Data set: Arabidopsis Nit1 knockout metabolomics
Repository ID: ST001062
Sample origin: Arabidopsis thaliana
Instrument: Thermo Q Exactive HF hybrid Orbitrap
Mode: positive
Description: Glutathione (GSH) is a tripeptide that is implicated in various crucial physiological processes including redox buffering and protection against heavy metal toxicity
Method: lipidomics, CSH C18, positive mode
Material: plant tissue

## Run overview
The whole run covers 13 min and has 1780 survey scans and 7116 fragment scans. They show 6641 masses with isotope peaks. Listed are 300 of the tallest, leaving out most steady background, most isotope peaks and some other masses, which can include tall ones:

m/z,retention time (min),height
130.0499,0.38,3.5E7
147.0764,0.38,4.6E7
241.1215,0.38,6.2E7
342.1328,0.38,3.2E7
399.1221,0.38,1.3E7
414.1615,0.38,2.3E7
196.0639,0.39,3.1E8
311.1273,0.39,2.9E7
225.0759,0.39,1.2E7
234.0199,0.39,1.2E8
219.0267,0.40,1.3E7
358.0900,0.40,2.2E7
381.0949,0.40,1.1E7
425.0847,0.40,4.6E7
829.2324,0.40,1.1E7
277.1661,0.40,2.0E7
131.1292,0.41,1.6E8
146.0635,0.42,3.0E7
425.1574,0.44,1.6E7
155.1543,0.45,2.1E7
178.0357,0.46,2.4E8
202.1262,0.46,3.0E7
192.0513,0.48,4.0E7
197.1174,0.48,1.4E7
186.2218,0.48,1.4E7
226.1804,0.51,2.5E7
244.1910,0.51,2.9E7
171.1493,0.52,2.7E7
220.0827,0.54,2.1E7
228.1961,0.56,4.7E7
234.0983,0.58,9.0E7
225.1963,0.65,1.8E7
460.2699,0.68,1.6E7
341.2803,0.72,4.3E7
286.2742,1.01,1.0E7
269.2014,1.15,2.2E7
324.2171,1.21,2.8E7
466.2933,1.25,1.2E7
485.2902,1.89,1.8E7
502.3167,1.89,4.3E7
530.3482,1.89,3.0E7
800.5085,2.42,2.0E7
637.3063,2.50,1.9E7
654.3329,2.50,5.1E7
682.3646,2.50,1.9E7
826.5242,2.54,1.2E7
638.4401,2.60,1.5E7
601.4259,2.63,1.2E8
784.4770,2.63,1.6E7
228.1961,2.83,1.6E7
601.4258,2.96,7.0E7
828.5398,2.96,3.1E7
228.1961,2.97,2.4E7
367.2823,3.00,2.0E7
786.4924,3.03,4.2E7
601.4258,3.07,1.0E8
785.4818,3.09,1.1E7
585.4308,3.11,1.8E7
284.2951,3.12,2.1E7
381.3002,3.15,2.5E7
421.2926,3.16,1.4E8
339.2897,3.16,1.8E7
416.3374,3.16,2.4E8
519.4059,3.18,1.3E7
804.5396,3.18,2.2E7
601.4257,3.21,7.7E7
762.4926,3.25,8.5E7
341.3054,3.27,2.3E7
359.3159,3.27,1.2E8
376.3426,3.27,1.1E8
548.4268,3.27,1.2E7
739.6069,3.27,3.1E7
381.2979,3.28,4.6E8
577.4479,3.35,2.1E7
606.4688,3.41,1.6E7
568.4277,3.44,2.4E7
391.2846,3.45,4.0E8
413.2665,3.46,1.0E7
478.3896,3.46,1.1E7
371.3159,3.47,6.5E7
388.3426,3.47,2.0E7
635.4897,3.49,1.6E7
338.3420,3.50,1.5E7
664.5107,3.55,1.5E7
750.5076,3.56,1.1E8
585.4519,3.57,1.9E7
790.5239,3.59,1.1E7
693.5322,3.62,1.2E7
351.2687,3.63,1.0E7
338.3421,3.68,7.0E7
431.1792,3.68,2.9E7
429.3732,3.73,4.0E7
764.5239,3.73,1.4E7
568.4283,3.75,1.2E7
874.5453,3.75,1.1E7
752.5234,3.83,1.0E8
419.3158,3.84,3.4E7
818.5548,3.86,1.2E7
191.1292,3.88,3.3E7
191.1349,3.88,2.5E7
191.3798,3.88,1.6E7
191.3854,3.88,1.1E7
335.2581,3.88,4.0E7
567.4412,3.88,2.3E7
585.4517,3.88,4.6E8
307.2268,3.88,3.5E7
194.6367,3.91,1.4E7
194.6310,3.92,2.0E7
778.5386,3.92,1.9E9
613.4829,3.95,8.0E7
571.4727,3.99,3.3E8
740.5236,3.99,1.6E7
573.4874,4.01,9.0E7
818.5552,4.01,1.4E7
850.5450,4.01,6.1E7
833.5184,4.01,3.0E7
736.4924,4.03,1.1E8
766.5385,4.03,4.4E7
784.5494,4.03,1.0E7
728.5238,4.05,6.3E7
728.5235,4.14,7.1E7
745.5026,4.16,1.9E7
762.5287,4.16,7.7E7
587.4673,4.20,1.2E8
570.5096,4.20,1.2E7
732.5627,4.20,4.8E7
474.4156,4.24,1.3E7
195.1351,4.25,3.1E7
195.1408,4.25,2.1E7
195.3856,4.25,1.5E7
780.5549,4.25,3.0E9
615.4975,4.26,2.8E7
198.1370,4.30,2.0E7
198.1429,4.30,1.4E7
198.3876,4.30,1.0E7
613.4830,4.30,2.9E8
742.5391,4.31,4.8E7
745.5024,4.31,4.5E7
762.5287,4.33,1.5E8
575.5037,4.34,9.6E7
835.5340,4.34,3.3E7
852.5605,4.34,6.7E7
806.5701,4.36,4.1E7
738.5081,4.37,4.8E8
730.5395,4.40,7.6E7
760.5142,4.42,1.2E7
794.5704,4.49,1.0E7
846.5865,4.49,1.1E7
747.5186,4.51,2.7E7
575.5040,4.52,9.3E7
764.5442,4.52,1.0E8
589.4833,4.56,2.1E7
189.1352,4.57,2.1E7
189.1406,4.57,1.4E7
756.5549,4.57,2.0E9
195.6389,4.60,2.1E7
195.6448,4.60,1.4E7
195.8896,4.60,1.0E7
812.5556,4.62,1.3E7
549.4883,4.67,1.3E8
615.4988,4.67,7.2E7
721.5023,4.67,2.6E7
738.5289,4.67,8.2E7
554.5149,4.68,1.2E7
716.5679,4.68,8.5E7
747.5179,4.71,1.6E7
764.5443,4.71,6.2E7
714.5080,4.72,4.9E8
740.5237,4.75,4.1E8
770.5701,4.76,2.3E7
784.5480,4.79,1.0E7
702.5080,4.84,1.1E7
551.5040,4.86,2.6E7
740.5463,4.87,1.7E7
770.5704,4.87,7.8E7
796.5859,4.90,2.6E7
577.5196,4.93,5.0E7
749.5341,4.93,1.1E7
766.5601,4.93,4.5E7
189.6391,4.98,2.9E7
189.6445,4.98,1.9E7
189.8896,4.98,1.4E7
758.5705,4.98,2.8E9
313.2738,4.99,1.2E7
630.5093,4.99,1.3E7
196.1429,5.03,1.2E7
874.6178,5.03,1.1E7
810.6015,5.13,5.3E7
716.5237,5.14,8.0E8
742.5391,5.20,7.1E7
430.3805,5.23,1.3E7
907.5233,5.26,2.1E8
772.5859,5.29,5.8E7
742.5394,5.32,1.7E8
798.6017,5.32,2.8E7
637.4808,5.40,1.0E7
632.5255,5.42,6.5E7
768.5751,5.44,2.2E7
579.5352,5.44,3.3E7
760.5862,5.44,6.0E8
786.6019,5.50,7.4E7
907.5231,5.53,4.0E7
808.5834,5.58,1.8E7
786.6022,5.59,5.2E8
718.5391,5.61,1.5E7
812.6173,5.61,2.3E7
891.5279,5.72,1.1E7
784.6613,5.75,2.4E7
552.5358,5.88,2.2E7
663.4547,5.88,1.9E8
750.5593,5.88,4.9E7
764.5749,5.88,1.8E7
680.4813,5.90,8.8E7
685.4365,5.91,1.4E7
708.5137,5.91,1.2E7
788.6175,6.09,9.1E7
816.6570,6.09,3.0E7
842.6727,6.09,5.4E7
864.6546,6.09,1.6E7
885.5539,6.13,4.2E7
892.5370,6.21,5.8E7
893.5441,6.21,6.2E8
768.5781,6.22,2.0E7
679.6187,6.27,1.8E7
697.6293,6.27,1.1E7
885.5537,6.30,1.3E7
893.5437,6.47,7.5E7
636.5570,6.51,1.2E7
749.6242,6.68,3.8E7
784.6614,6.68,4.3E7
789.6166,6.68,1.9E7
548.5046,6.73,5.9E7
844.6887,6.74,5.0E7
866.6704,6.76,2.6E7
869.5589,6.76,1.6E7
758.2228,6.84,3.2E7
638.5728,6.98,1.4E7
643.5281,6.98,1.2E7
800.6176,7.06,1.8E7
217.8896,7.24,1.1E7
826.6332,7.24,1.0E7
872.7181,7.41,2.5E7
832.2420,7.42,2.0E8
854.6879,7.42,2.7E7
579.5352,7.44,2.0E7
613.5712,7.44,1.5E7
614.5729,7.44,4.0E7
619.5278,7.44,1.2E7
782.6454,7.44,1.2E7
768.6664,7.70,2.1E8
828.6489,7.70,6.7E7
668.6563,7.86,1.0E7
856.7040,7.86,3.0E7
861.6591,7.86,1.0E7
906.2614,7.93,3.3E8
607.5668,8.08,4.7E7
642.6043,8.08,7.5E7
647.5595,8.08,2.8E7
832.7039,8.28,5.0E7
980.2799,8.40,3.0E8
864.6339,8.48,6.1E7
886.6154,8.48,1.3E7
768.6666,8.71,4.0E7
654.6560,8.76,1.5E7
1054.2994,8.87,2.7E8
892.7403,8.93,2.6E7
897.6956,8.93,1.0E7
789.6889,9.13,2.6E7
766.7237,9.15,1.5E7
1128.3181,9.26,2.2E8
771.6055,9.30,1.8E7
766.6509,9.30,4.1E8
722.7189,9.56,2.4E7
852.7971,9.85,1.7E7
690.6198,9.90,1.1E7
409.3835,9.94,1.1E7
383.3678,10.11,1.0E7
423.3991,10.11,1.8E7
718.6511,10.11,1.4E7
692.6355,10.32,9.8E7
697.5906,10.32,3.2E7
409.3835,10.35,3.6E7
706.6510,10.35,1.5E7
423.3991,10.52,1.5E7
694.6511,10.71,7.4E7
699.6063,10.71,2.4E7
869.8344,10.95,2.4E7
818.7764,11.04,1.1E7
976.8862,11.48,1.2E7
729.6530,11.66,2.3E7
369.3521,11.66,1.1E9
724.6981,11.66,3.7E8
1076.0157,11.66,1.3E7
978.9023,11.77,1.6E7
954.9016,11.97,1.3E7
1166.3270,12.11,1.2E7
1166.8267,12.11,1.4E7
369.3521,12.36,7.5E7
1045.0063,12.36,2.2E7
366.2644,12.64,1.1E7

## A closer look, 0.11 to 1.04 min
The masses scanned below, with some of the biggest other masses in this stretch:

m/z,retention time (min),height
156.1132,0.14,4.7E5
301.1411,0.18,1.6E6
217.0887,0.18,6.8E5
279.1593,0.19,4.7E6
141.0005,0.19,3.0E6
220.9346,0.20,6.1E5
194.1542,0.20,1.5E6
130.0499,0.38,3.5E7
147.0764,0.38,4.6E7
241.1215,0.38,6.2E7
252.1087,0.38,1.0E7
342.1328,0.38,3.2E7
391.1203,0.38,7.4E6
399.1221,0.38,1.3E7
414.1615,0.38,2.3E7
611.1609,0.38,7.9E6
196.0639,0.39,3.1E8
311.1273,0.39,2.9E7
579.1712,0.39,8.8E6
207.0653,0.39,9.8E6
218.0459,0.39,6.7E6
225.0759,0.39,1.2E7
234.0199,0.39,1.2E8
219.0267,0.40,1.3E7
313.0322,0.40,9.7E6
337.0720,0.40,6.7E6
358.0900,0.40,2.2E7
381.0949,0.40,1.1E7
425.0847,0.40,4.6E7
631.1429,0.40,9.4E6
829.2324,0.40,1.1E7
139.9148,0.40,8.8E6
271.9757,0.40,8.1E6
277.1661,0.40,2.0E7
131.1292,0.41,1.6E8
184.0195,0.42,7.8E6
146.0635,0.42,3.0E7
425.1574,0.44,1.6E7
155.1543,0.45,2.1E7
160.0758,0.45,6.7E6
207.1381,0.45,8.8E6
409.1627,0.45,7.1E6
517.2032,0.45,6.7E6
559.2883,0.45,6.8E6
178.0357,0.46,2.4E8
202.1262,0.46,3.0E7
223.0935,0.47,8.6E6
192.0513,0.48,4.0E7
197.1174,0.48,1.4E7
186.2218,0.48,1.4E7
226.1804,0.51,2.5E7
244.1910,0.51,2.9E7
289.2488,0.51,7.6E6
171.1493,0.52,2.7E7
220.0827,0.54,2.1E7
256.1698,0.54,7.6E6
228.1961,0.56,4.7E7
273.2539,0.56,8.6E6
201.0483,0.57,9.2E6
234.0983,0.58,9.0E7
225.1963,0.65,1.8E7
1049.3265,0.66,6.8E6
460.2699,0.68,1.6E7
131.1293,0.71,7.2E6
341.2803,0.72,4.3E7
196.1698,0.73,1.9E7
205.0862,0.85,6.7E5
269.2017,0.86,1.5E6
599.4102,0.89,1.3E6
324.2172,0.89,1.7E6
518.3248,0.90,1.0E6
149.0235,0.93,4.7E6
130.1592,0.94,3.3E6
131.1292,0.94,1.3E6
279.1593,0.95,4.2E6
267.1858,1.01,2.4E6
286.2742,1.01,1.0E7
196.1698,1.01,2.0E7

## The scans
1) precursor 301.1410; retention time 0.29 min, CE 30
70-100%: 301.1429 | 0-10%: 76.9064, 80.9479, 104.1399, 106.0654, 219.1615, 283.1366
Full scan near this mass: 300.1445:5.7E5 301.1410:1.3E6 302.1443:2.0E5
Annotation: Ion formula C16H22NaO4+; adduct and structure open. This ion alone may not settle the call.

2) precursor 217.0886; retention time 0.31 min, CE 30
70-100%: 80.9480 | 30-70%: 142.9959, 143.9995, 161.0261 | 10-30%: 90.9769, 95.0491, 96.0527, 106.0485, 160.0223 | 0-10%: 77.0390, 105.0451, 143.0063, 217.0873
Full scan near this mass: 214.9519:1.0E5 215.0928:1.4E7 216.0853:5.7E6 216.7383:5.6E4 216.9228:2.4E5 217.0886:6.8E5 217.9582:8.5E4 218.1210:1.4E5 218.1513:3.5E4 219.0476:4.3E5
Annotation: Losses from the precursor: C4H8 to 161.0261. By mass alone: 95.0491 C6H7O+.

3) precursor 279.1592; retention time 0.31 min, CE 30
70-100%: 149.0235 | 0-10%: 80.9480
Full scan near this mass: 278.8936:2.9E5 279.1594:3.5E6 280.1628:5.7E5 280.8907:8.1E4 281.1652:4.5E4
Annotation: Tentatively Dibutyl phthalate, CCCCOC(=O)c1ccccc1C(=O)OCCCC or a related isomer (C16H22O4, [M+H]+). (p = 0.52). Class: Benzene and substituted derivatives.
Peak formulas, by exact mass:
- 149.0235: C8H5O3+
Chance of each structure for C16H22O4 [M+H]+:
- Dibutyl phthalate, CCCCOC(=O)c1ccccc1C(=O)OCCCC (47%)
- Diisobutyl phthalate, CC(C)COC(=O)c1ccccc1C(=O)OCC(C)C (7%)
- Octyl hydrogen phthalate, CCCCCCCCOC(=O)c1ccccc1C(=O)O (5%)
- other (41%)

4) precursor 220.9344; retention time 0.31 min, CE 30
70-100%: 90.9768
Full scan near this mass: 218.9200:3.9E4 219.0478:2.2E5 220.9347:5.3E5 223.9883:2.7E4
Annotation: Reads as inorganic or metal-containing ion. (p = 0.65)

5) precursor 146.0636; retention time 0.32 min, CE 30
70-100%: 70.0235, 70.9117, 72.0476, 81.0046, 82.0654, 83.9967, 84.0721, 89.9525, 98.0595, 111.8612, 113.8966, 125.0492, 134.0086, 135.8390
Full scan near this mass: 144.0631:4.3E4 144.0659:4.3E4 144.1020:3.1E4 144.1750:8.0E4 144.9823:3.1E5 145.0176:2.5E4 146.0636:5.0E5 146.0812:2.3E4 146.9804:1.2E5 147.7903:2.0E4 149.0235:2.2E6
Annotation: Ion formula C6H12NOS+; adduct and structure open. This scan alone may not settle the call. Much of the strong signal is not assigned to this ion.

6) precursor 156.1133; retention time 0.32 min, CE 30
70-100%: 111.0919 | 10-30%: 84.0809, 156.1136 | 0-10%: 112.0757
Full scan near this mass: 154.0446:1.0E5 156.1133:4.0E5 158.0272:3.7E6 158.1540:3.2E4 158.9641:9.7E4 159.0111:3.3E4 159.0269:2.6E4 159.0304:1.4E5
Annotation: Likely formula C7H13N3O ([M+H]+, ion C7H14N3O+). (p = 0.71). Class: Carboxylic acids and derivatives.
Peak formulas, by exact mass:
- 156.1136: C7H14N3O+ precursor
- 112.0757: C6H10NO+ loss of CH4N2
- 111.0919: C6H11N2+ loss of CH3NO
- 84.0809: C5H10N+ loss of C2H4N2O

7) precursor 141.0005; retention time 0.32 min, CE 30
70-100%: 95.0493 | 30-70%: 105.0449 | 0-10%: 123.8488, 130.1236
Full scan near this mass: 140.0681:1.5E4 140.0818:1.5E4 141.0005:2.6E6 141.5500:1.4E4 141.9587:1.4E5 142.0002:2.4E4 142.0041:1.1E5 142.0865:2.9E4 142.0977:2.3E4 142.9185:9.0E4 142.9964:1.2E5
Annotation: Ion formula C6H5O2S+; adduct and structure open. This scan alone may not settle the call. Much of the strong signal is not assigned to this ion.

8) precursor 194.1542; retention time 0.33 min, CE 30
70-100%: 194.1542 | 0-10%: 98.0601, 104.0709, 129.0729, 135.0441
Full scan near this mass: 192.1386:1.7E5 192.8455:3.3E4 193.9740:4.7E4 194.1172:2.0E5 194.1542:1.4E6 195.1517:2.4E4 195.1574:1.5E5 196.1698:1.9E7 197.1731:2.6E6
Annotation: Ion formula C12H20NO+; adduct and structure open. This ion alone may not settle the call.

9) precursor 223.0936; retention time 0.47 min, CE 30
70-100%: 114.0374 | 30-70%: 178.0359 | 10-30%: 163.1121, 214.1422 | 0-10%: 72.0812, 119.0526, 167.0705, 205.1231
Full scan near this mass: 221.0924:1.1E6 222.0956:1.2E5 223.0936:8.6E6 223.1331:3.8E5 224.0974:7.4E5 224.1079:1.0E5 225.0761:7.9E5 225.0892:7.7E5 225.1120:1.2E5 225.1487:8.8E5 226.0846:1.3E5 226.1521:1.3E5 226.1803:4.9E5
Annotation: Likely formula C8H18N2OS2 ([M+H]+, ion C8H19N2OS2+). (p = 0.74).
Peak formulas, by exact mass:
- 178.0359: C6H12NOS2+ loss of C2H7N
- 119.0526: C5H11OS+
- 114.0374: C5H8NS+
- 72.0812: C4H10N+
Chance of each structure for C8H18N2OS2 [M+H]+:
- CN(C)C(=S)NCCCC[S+](C)[O-] (in silico) (20%)
- other (80%)

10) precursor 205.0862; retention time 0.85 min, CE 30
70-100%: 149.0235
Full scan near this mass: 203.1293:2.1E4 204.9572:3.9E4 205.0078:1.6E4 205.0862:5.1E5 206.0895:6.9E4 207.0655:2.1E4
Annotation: Ion formula C12H13O3+; adduct and structure open. Possibly formed in the source. (p = 0.96).
Peak formulas, by exact mass:
- 149.0235: C8H5O3+ loss of C4H8

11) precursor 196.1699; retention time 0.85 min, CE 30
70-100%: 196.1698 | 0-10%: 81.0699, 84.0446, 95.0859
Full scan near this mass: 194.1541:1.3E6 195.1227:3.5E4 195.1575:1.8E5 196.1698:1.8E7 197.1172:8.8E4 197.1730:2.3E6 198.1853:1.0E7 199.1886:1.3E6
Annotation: Ion formula C12H22NO+; adduct and structure open. (p = 1.00).
Peak formulas, by exact mass:
- 196.1698: C12H22NO+ precursor
- 95.0859: C7H11+
- 84.0446: C4H6NO+
- 81.0699: C6H9+

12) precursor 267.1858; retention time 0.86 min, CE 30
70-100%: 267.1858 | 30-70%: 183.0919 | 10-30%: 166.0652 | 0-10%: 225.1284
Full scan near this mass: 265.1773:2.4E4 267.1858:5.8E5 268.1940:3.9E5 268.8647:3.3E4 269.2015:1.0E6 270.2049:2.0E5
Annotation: Likely formula C18H22N2 ([M+H]+, ion C18H23N2+). (p = 0.77).
Peak formulas, by exact mass:
- 267.1858: C18H23N2+ precursor
- 183.0919: C12H11N2+ loss of C6H12
- 166.0652: C12H8N+
Chance of each structure for C18H22N2 [M+H]+:
- CC(C)CC(C)N=C1C=CC(=Nc2ccccc2)C=C1 (13%)
- other (87%)

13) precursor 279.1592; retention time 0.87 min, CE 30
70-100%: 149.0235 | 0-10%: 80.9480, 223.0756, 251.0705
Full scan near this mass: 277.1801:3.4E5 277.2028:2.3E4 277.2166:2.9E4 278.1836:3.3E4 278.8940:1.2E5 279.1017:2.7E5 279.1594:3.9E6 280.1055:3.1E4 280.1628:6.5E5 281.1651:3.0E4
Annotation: Likely formula C16H22O4 ([M+H]+, ion C16H23O4+). (p = 0.92). Class: Benzene and substituted derivatives.
Peak formulas, by exact mass:
- 149.0235: C8H5O3+
Chance of each structure for C16H22O4 [M+H]+:
- Dibutyl phthalate, CCCCOC(=O)c1ccccc1C(=O)OCCCC (49%)
- Diisobutyl phthalate, CC(C)COC(=O)c1ccccc1C(=O)OCC(C)C (3%)
- other (48%)

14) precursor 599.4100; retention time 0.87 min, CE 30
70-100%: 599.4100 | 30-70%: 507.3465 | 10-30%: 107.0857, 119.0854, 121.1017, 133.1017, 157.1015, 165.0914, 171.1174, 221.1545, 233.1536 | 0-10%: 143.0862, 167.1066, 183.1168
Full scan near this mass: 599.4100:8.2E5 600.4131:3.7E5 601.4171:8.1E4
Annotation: Ion formula C40H55O4+; adduct and structure open. (p = 0.99). Class: Prenol lipids.
Peak formulas, by exact mass:
- 599.4100: C40H55O4+ precursor
- 507.3465: C33H47O4+ loss of C7H8
- 233.1536: C15H21O2+
- 221.1545: C14H21O2+
- 183.1168: C14H15+
- 171.1174: C13H15+
- 167.1066: C10H15O2+
- 165.0914: C10H13O2+
- 157.1015: C12H13+
- 143.0862: C11H11+
- 133.1017: C10H13+
- 121.1017: C9H13+
- 119.0854: C9H11+
- 107.0857: C8H11+

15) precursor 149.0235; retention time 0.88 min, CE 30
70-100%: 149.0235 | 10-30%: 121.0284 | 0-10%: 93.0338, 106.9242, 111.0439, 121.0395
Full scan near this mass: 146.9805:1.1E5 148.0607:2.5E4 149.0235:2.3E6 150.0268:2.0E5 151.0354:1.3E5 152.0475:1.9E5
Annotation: Ion formula C8H5O3+; adduct and structure open. (p = 1.00).
Peak formulas, by exact mass:
- 149.0235: C8H5O3+ precursor
- 121.0284: C7H5O2+ loss of CO
- 93.0338: C6H5O+ loss of C2O2

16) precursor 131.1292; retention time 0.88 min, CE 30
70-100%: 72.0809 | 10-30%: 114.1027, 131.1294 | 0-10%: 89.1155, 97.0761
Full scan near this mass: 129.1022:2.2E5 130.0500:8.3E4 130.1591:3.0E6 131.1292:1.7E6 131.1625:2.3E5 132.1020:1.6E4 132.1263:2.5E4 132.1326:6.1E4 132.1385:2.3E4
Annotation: C5H14N4, seen as [M+H]+; assigned to Agmatine, N=C(N)NCCCCN. (p = 0.91). Class: Organonitrogen compounds.
Peak formulas, by exact mass:
- 131.1294: C5H15N4+ precursor
- 114.1027: C5H12N3+ loss of NH3
- 72.0809: C4H10N+ loss of CH5N3
Chance of each structure for C5H14N4 [M+H]+:
- Agmatine, N=C(N)NCCCCN (91%)
- other (9%)

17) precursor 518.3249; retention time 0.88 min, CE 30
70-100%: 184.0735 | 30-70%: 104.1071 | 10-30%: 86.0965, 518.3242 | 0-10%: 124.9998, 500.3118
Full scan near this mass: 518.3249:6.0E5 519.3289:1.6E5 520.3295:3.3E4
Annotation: lysophosphatidylcholine; LPC 18:3; C26H48NO7P; [M+H]+.
Peak formulas, by exact mass:
- 518.3242: C26H49NO7P+ precursor
- 184.0735: C5H15NO4P+
- 124.9998: C2H6O4P+
- 104.1071: C5H14NO+
- 86.0965: C5H12N+

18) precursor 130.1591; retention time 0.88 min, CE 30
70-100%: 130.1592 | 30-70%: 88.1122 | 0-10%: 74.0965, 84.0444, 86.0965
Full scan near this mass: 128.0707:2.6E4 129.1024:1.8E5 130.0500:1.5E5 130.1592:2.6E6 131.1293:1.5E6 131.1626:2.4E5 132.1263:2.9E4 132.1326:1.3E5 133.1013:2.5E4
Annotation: Ion formula C8H20N+; adduct and structure open. (p = 1.00).
Peak formulas, by exact mass:
- 130.1592: C8H20N+ precursor
- 88.1122: C5H14N+ loss of C3H6
- 74.0965: C4H12N+ loss of C4H8

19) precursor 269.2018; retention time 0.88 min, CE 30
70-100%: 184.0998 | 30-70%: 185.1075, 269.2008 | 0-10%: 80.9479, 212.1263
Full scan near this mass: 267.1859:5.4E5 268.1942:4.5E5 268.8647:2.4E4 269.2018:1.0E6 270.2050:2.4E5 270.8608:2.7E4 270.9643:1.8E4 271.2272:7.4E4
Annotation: C18H24N2, seen as [M+H]+; assigned to 6PPD, CC(C)CC(C)Nc1ccc(Nc2ccccc2)cc1. (p = 0.96). Class: Organonitrogen compounds.
Peak formulas, by exact mass:
- 269.2008: C18H25N2+ precursor
- 185.1075: C12H13N2+ loss of C6H12
- 184.0998: C12H12N2+•
Chance of each structure for C18H24N2 [M+H]+:
- 6PPD, CC(C)CC(C)Nc1ccc(Nc2ccccc2)cc1 (96%)
- other (4%)

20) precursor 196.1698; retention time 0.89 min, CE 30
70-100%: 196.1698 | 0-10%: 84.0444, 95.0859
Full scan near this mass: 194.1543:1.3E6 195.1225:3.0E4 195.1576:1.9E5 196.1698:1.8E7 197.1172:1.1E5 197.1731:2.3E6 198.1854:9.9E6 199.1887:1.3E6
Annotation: Ion formula C12H22NO+; adduct and structure open. (p = 0.99).
Peak formulas, by exact mass:
- 196.1698: C12H22NO+ precursor
- 95.0859: C7H11+
- 84.0444: C4H6NO+

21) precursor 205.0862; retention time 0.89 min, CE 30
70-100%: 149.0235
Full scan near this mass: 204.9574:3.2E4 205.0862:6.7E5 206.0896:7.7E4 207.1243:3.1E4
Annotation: Ion formula C12H13O3+; adduct and structure open. Possibly formed in the source. (p = 0.96).
Peak formulas, by exact mass:
- 149.0235: C8H5O3+ loss of C4H8

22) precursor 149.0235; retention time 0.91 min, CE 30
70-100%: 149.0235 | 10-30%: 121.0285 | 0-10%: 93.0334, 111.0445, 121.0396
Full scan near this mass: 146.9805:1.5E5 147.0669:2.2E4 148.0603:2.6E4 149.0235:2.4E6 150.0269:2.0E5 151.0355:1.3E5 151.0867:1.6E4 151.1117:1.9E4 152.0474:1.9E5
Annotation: Ion formula C8H5O3+; adduct and structure open. (p = 1.00).
Peak formulas, by exact mass:
- 149.0235: C8H5O3+ precursor
- 121.0285: C7H5O2+ loss of CO
- 93.0334: C6H5O+ loss of C2O2

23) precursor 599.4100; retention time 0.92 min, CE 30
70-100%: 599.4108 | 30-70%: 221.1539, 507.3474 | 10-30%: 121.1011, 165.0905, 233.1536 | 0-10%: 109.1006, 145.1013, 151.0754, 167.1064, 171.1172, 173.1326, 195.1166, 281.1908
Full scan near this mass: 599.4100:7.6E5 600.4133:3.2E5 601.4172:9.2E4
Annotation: Ion formula C40H55O4+; adduct and structure open. (p = 0.99). Class: Prenol lipids.
Peak formulas, by exact mass:
- 599.4108: C40H55O4+ precursor
- 507.3474: C33H47O4+ loss of C7H8
- 281.1908: C20H25O+
- 233.1536: C15H21O2+
- 221.1539: C14H21O2+
- 195.1166: C15H15+
- 173.1326: C13H17+
- 171.1172: C13H15+
- 167.1064: C10H15O2+
- 165.0905: C10H13O2+
- 151.0754: C9H11O2+
- 145.1013: C11H13+
- 121.1011: C9H13+
- 109.1006: C8H13+

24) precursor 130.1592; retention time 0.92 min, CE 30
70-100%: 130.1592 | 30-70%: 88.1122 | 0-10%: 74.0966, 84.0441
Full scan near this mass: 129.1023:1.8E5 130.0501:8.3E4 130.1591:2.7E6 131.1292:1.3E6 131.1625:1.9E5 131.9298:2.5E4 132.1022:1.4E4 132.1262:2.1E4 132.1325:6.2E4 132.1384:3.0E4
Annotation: Ion formula C8H20N+; adduct and structure open. (p = 1.00). Class: Organonitrogen compounds.
Peak formulas, by exact mass:
- 130.1592: C8H20N+ precursor
- 88.1122: C5H14N+ loss of C3H6
- 74.0966: C4H12N+ loss of C4H8

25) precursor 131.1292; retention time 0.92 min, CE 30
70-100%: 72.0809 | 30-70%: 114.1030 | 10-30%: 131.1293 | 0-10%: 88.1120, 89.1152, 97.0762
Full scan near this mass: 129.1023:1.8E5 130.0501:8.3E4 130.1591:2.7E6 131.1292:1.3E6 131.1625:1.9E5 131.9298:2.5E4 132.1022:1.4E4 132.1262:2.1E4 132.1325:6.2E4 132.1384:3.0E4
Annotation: C5H14N4, seen as [M+H]+; assigned to Agmatine, N=C(N)NCCCCN. (p = 0.92).
Peak formulas, by exact mass:
- 131.1293: C5H15N4+ precursor
- 114.1030: C5H12N3+ loss of NH3
- 72.0809: C4H10N+ loss of CH5N3
Chance of each structure for C5H14N4 [M+H]+:
- Agmatine, N=C(N)NCCCCN (92%)
- other (8%)

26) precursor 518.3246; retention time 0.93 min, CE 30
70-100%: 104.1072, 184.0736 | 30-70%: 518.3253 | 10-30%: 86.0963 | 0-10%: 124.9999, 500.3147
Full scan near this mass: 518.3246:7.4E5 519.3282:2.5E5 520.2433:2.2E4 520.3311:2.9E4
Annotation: lysophosphatidylcholine; LPC 18:3; C26H48NO7P; [M+H]+. Double-bond position and branching are not determined.
Peak formulas, by exact mass:
- 518.3253: C26H49NO7P+ precursor
- 500.3147: C26H47NO6P+ loss of H2O
- 184.0736: C5H15NO4P+
- 124.9999: C2H6O4P+
- 104.1072: C5H14NO+
- 86.0963: C5H12N+

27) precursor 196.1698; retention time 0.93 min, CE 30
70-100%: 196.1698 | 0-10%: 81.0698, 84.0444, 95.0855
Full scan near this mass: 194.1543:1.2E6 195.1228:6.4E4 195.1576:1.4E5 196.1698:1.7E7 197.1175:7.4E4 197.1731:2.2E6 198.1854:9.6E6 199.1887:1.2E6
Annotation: Ion formula C12H22NO+; adduct and structure open. (p = 1.00).
Peak formulas, by exact mass:
- 196.1698: C12H22NO+ precursor
- 95.0855: C7H11+
- 84.0444: C4H6NO+
- 81.0698: C6H9+

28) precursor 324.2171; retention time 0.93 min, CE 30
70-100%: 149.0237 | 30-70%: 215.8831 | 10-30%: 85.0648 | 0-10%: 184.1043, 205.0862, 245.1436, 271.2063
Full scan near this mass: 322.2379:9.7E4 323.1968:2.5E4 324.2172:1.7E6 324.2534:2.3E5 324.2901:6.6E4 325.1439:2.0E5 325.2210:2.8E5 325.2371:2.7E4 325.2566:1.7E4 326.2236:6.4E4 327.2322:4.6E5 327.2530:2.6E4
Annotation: Ion formula C18H30NO4+; adduct and structure open. (p = 0.99). Class: Benzene and substituted derivatives.
Peak formulas, by exact mass:
- 149.0237: C8H5O3+
- 85.0648: C5H9O+

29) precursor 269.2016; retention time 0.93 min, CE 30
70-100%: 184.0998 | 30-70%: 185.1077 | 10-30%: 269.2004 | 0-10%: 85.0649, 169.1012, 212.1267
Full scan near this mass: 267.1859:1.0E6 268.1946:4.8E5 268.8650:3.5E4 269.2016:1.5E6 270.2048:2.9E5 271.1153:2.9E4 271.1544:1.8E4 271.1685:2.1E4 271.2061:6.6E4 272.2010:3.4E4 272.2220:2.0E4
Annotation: C18H24N2, seen as [M+H]+; assigned to 6PPD, CC(C)CC(C)Nc1ccc(Nc2ccccc2)cc1. (p = 0.96).
Peak formulas, by exact mass:
- 269.2004: C18H25N2+ precursor
- 185.1077: C12H13N2+ loss of C6H12
- 184.0998: C12H12N2+•
Chance of each structure for C18H24N2 [M+H]+:
- 6PPD, CC(C)CC(C)Nc1ccc(Nc2ccccc2)cc1 (96%)
- other (4%)

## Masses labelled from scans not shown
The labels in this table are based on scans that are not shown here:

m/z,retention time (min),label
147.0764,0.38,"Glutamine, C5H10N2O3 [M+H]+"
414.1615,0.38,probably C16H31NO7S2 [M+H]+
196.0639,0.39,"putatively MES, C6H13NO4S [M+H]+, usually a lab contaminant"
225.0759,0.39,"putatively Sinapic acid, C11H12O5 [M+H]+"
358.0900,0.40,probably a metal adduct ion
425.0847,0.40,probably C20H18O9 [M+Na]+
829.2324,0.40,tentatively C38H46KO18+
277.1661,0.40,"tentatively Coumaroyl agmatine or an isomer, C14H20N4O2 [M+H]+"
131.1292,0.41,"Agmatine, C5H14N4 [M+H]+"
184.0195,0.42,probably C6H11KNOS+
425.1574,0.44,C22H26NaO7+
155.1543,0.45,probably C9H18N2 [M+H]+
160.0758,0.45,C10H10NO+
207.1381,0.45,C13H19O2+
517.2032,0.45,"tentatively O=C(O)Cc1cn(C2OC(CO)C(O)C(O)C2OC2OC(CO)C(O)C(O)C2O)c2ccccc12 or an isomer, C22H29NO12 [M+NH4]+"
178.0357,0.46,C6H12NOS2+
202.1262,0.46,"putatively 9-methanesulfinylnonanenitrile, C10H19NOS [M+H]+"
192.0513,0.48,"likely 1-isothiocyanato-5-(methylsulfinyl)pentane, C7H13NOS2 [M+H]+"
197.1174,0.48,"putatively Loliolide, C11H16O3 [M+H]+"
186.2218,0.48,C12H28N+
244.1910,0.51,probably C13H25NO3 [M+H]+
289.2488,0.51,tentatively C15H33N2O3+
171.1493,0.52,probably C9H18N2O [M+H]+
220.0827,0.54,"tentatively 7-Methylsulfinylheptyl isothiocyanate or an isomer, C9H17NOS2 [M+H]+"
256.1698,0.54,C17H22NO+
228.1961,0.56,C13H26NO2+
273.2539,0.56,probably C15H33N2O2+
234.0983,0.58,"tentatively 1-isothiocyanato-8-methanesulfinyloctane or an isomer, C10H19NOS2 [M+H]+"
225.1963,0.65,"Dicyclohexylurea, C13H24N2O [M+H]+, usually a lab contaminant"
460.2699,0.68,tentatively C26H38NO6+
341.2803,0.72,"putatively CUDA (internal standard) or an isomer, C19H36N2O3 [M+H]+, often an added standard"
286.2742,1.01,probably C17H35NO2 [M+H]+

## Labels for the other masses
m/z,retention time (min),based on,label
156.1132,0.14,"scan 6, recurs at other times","probably C7H13N3O [M+H]+ (perhaps background, or a peak's tail)"
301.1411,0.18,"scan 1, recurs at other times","probably C16H22NaO4+ (perhaps background, or a peak's tail)"
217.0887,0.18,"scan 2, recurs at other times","unlabelled (perhaps background, or a peak's tail)"
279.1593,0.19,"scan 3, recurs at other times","tentatively Dibutyl phthalate or an isomer, C16H22O4 [M+H]+, usually a lab contaminant (perhaps background, or a peak's tail)"
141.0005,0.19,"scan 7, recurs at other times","probably C6H5O2S+ (the spectrum may be mixed) (perhaps background, or a peak's tail)"
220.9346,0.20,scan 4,probably an inorganic or metal-containing ion
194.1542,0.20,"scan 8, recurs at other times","probably C12H20NO+ (perhaps background, or a peak's tail)"
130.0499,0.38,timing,probably [M+H-NH3]+ of the molecule that gives 147.0764 (Glutamine)
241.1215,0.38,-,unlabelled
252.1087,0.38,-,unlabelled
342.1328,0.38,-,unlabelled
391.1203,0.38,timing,"probably [2M+H]+ of the molecule that gives 196.0639 (putatively MES), usually a lab contaminant"
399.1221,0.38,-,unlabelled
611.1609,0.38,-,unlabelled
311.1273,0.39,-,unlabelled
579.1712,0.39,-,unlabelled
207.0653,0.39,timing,probably [M+H-H2O]+ of the molecule that gives 225.0759 (putatively Sinapic acid)
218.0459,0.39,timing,"probably [M+Na]+ of the molecule that gives 196.0639 (putatively MES), usually a lab contaminant"
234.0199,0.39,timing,"probably [M+K]+ of the molecule that gives 196.0639 (putatively MES), usually a lab contaminant"
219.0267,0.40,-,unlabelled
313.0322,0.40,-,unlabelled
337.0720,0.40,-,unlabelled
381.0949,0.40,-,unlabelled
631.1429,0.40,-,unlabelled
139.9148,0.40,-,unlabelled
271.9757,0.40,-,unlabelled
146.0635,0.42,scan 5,probably C6H12NOS+ (the spectrum may be mixed)
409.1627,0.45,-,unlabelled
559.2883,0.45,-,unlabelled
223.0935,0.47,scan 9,probably C8H18N2OS2 [M+H]+
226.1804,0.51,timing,probably [M+H-H2O]+ of the molecule that gives 244.1910 (C13H25NO3)
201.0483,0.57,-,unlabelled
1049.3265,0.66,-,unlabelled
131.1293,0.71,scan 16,"Agmatine, C5H14N4 [M+H]+"
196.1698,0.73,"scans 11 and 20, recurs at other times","C12H22NO+ (perhaps background, or a peak's tail)"
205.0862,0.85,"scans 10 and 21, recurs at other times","C12H13O3+ (perhaps background, or a peak's tail)"
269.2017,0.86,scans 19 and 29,"6PPD, C18H24N2 [M+H]+, usually a lab contaminant"
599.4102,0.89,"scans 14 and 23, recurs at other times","C40H55O4+ (perhaps background, or a peak's tail)"
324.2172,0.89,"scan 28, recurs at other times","C18H30NO4+ (perhaps background, or a peak's tail)"
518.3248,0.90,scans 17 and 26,"LPC 18:3, C26H48NO7P [M+H]+"
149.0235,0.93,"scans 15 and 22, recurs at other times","C8H5O3+ (perhaps background, or a peak's tail)"
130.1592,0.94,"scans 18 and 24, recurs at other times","C8H20N+ (perhaps background, or a peak's tail)"
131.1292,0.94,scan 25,"Agmatine, C5H14N4 [M+H]+"
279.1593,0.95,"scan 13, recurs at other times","probably C16H22O4 [M+H]+ (perhaps background, or a peak's tail)"
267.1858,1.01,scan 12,probably C18H22N2 [M+H]+
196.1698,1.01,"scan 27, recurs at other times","C12H22NO+ (perhaps background, or a peak's tail)"

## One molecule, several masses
- At 0.38 min, 2 masses probably come from one molecule, Glutamine (C5H10N2O3): 147.0764 [M+H]+ and 130.0499 [M+H-NH3]+.
- At 0.39 min, 4 masses probably come from one molecule, putatively MES (C6H13NO4S), usually a lab contaminant: 196.0639 [M+H]+, 218.0459 [M+Na]+, 234.0199 [M+K]+ and 391.1203 [2M+H]+.
- At 0.39 min, 2 masses probably come from one molecule, putatively Sinapic acid (C11H12O5): 225.0759 [M+H]+ and 207.0653 [M+H-H2O]+.
- At 0.51 min, 2 masses probably come from one molecule, C13H25NO3: 244.1910 [M+H]+ and 226.1804 [M+H-H2O]+.